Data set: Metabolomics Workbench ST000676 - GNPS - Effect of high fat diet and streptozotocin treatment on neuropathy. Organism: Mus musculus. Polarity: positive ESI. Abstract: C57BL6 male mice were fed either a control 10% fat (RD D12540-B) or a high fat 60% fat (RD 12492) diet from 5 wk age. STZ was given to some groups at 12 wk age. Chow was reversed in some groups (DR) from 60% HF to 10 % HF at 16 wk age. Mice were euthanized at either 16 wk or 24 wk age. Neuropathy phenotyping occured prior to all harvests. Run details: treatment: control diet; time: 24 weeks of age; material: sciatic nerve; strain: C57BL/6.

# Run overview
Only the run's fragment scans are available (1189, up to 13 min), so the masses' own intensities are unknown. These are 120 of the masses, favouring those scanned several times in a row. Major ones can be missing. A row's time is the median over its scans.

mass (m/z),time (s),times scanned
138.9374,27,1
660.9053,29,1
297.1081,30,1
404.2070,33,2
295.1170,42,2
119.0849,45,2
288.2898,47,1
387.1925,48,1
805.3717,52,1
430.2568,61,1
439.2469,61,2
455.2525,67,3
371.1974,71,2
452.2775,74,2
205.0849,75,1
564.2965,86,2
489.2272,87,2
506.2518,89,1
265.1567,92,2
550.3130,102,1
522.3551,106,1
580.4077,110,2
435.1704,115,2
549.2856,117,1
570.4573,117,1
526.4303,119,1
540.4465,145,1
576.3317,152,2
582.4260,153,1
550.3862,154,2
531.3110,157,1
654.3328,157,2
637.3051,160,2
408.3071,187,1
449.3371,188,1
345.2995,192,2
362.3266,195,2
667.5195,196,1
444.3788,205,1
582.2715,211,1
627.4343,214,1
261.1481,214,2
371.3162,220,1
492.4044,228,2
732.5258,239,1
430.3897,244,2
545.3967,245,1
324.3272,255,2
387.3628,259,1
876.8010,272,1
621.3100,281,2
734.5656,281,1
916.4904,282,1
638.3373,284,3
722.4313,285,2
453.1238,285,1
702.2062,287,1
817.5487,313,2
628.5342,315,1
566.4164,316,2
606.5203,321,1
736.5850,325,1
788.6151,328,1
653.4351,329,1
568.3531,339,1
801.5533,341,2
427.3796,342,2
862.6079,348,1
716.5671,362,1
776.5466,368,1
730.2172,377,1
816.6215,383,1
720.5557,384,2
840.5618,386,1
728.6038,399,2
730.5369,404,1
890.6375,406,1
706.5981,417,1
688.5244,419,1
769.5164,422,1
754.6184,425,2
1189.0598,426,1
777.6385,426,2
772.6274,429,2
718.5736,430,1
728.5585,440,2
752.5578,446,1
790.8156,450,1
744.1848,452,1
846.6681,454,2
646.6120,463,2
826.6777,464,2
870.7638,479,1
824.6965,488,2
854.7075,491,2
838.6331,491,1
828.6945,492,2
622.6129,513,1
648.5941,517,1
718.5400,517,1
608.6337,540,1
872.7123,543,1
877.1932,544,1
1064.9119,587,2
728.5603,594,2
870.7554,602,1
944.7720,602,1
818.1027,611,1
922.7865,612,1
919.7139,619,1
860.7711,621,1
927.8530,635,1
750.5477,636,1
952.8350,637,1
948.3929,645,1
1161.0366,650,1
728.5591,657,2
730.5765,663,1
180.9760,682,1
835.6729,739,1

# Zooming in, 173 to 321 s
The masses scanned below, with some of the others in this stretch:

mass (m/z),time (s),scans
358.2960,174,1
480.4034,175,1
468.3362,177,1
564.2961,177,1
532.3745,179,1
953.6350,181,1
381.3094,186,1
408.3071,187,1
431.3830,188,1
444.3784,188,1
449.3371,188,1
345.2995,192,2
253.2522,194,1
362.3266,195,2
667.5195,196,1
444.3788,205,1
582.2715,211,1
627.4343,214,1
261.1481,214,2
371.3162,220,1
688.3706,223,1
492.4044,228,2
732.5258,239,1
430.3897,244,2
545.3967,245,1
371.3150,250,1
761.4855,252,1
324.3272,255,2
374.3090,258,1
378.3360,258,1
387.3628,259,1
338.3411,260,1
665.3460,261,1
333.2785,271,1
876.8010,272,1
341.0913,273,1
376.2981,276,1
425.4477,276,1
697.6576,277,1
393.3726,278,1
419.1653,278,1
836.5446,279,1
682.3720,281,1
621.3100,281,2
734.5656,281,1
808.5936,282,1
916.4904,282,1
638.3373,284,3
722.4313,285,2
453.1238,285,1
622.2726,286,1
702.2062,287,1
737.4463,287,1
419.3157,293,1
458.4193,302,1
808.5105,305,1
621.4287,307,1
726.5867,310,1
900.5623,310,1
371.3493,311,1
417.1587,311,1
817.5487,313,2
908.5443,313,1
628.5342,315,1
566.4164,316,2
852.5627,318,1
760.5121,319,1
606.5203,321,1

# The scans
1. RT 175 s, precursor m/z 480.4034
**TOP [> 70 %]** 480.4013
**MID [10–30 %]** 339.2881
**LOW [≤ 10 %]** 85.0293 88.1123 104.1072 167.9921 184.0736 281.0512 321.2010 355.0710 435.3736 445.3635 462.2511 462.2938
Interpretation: Fragments with one fitting formula: 104.1072 C5H14NO+, 88.1123 C5H14N+. Ranked ion formulas (unconfirmed): C29H54NO4+, score 0.21.

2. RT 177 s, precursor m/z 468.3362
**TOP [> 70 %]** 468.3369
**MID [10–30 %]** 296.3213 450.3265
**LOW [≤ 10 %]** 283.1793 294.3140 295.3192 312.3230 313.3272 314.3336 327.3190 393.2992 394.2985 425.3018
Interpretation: Ion formula probably C23H49NO6P+. The selected precursor is its M+2 isotope peak.

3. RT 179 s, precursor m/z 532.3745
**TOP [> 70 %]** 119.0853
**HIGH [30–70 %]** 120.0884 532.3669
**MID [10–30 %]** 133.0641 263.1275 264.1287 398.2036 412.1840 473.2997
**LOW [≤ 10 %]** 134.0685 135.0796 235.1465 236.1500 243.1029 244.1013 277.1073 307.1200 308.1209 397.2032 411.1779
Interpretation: Mass differences fit C3H9N to 473.2997. A weak lead: LPC O-18:0, C26H56NO6P, [M+Na]+. Another ion of the same compound would help confirm this.

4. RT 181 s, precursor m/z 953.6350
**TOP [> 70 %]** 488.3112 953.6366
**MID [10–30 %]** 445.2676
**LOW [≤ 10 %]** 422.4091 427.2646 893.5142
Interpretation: A weak lead: LPE O-18:1, C23H48NO6P, [2M+Na]+. Another ion of the same compound would help confirm this.

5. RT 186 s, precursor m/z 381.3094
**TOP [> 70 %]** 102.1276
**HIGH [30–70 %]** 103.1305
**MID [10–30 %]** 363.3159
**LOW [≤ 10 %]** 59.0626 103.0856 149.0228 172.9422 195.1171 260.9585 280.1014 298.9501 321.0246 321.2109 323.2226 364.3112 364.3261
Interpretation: Fragments with one fitting formula: 103.0856 C4H11N2O+, 102.1276 C6H16N+.

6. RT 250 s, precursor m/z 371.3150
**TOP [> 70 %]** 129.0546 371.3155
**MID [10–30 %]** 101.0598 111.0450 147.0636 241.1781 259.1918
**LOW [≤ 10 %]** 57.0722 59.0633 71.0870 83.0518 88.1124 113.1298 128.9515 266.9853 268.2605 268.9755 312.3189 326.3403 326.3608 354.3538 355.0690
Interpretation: Composition C22H43O4+; not identified further. This scan alone may not settle the call.

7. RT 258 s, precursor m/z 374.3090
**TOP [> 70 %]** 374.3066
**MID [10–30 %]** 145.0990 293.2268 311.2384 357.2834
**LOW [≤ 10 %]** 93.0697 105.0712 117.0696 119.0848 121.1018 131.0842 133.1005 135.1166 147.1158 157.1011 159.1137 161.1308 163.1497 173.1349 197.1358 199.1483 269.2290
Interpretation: Peaks explained: 293.2268 C22H29+, 131.0842 C10H11+. Ion formula probably C24H40NO2+.

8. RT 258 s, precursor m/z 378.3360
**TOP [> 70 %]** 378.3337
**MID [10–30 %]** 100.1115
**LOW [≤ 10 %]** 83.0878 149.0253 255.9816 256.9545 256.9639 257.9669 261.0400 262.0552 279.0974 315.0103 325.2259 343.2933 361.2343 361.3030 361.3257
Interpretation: Composition C24H44NO2+; not identified further. This scan alone may not settle the call.

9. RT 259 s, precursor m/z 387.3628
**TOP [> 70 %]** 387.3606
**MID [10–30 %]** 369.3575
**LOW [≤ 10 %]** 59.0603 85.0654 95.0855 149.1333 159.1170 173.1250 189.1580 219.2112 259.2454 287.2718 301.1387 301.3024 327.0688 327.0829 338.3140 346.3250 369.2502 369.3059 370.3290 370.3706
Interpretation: Fragment formulas: 287.2718 C21H35+, 159.1170 C12H15+, 95.0855 C7H11+, 85.0654 C5H9O+. Ion formula probably C27H47O+.

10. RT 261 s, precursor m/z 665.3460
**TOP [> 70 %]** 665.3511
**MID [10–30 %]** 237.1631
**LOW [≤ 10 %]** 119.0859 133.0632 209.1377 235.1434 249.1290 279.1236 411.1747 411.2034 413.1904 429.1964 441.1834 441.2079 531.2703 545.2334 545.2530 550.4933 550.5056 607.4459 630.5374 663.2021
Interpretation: Fragments with one fitting formula: 119.0859 C9H11+.

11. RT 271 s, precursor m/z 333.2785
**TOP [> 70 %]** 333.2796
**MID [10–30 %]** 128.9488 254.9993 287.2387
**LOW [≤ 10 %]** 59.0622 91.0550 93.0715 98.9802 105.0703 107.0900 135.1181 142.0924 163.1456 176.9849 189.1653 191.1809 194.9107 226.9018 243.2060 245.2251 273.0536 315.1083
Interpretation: Fragments: 245.2251 C18H29+, 105.0703 C8H9+, 91.0550 C7H7+. Ion formula probably C22H37O2+.

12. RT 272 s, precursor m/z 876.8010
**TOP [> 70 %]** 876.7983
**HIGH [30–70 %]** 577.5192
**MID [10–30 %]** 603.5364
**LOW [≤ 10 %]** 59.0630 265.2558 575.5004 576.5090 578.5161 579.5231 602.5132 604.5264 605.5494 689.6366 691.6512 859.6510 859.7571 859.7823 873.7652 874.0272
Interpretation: Ion formula probably C50H106N3O8+. Another ion of the same compound would help confirm this.

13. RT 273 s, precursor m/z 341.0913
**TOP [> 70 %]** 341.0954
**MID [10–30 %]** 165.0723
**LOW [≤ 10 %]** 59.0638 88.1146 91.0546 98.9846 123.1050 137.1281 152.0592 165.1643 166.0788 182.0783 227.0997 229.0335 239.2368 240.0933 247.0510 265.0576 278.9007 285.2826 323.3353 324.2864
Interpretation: Fragments with one fitting formula: 91.0546 C7H7+.

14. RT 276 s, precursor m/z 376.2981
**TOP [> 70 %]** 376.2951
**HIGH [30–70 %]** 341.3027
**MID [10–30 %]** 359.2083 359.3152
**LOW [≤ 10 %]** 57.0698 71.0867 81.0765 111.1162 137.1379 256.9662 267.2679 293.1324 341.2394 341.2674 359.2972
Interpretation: Composition C22H43KNO+; not identified further. Another ion of the same compound would help confirm this.

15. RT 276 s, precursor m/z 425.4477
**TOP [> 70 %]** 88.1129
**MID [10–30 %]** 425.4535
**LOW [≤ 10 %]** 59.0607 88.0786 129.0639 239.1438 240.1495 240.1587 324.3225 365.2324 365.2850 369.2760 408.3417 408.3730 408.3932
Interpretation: Fragments with one fitting formula: 88.1129 C5H14N+, 59.0607 C2H7N2+. Ranked ion formulas (unconfirmed): C27H57N2O+, score 0.21.

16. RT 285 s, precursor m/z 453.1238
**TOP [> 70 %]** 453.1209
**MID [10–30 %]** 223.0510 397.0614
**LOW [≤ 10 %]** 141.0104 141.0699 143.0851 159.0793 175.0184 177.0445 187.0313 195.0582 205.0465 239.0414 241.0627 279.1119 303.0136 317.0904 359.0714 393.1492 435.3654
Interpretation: Mass differences fit C4H8 to 397.0614. Fragments with one fitting formula: 143.0851 C11H11+. Ranked ion formulas (unconfirmed): C22H21N4O5S+, score 0.14.

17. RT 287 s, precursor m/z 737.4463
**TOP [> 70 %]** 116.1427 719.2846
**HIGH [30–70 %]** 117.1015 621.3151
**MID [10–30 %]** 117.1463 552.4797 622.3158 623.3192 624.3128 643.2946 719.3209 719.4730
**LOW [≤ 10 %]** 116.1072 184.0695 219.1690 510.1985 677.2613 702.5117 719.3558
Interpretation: Fragments with one fitting formula: 117.1015 C5H13N2O+, 116.1427 C7H18N+, 116.1072 C6H14NO+.

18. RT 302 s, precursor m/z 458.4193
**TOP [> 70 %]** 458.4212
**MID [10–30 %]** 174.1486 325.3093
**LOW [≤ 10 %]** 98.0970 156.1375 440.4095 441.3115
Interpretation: Fragment formulas: 440.4095 C27H54NO3+, 325.3093 C21H41O2+, 174.1486 C9H20NO2+, 156.1375 C9H18NO+, 98.0970 C6H12N+. C27H56NO4+; most likely C27H55NO4 as [M+H]+. No structure assigned.
Possible structures for C27H55NO4 [M+H]+ (probability):
CCCCCCCCCCCCCCCCCC(=O)OC(C)CN(CC(C)O)CC(C)O (in silico) (10%)
none of these (90%)

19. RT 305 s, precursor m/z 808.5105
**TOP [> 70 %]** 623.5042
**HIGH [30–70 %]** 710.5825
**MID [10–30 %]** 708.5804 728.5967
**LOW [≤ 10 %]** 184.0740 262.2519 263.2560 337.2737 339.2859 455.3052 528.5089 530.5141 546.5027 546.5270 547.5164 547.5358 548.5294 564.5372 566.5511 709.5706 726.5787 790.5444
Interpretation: Fragment formulas: 337.2737 C21H37O3+, 262.2519 C18H32N+. [M+H]+ of PS 38:6, C44H74NO10P (rule-based lipid annotation).

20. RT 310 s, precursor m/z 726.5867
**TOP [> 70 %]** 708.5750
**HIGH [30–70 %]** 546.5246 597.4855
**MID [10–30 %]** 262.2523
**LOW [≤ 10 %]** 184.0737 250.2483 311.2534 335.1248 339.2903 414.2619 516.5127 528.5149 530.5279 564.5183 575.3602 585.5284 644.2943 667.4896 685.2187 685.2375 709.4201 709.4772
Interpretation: Fragment formulas: 708.5750 C42H78NO7+, 597.4855 C39H65O4+, 546.5246 C36H68NO2+. Composition C42H80NO8+; not identified further.

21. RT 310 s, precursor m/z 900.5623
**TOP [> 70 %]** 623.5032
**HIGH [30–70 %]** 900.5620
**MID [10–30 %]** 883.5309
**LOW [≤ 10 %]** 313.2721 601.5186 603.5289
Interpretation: [M+NH4]+ of PI 38:6, C47H79O13P (rule-based lipid annotation). Sum composition; the individual chains are not resolved.

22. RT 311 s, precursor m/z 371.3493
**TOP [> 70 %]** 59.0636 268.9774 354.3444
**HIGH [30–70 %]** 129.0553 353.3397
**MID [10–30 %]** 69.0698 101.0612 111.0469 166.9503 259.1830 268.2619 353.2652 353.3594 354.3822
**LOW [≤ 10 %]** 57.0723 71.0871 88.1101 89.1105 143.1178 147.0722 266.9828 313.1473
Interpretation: Fragments with one fitting formula: 143.1178 C7H15N2O+, 129.0553 C6H9O3+, 69.0698 C5H9+.

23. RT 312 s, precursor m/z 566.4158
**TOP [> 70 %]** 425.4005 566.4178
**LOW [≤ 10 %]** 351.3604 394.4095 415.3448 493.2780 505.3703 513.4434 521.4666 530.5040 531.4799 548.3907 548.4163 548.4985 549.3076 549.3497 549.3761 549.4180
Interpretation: Lipid: LPE 24:0 (C29H60NO7P, [M+H]+). Branching and the place of the chain on the backbone are not determined.

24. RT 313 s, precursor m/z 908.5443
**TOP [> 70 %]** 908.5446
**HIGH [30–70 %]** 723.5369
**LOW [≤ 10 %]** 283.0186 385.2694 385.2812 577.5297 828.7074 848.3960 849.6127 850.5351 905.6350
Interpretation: phosphatidylserine; PS 46:12; C52H78NO10P; [M+H]+. Sum composition; the individual chains are not resolved.

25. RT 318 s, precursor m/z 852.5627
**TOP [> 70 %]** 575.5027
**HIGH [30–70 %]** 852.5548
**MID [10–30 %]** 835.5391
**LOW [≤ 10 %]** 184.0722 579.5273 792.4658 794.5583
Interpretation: Lipid: PI 34:2 (C43H79O13P, [M+NH4]+).

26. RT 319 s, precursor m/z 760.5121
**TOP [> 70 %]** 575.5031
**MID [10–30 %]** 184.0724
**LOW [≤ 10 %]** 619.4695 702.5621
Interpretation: Fragments: 575.5031 C37H67O4+, 184.0724 C5H15NO4P+. Lipid PS 34:2 (C40H74NO10P, [M+H]+); chains and positions are not fixed.

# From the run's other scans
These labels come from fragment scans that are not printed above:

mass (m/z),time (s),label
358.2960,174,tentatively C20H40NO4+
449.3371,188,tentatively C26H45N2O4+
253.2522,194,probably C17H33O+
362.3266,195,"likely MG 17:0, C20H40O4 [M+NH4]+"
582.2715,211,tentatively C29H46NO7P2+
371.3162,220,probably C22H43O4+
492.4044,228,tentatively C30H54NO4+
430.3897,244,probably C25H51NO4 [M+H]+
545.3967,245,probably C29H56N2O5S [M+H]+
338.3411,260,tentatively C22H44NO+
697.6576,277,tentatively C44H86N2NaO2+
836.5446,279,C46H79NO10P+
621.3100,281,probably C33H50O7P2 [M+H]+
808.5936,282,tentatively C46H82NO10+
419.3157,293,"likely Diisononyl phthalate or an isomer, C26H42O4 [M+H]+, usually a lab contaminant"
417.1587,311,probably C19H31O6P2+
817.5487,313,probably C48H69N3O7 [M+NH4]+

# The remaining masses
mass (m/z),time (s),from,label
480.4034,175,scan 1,not assigned
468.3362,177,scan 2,perhaps an isotope peak of C23H49NO6P+
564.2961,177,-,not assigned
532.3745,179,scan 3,"tentatively LPC O-18:0, C26H56NO6P [M+Na]+"
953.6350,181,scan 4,"tentatively LPE O-18:1, C23H48NO6P [2M+Na]+"
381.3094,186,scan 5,not assigned
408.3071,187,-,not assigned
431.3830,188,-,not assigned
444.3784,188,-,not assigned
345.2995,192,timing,probably [M+H]+ of the molecule that gives 362.3266 (likely MG 17:0)
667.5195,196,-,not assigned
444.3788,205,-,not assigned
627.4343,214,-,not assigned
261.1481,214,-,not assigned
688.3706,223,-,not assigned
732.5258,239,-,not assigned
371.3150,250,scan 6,probably C22H43O4+
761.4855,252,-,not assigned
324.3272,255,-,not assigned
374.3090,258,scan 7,tentatively C24H40NO2+
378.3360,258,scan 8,probably C24H44NO2+
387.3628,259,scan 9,tentatively C27H47O+
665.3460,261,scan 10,not assigned
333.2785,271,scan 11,tentatively C22H37O2+
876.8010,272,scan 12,tentatively C50H106N3O8+
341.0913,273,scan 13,not assigned
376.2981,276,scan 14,probably C22H43KNO+
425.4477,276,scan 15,not assigned
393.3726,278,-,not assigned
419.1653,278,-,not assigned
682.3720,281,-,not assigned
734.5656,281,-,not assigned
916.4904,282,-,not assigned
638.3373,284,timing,probably [M+NH4]+ of the molecule that gives 621.3100 (C33H50O7P2)
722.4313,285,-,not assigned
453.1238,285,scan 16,not assigned
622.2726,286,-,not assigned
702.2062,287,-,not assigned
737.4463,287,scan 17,not assigned
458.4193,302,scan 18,probably C27H55NO4 [M+H]+
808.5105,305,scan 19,"PS 38:6, C44H74NO10P [M+H]+"
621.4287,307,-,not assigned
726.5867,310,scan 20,C42H80NO8+
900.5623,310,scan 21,"PI 38:6, C47H79O13P [M+NH4]+"
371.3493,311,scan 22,not assigned
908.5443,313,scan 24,"PS 46:12, C52H78NO10P [M+H]+"
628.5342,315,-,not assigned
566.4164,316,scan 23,"LPE 24:0, C29H60NO7P [M+H]+"
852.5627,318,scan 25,"PI 34:2, C43H79O13P [M+NH4]+"
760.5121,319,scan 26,"PS 34:2, C40H74NO10P [M+H]+"
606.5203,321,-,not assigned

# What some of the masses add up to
- At 195 s, 2 masses probably come from one molecule, likely MG 17:0 (C20H40O4): 362.3266 [M+NH4]+ and 345.2995 [M+H]+.
- At 281 s, 2 masses probably come from one molecule, C33H50O7P2: 621.3100 [M+H]+ and 638.3373 [M+NH4]+.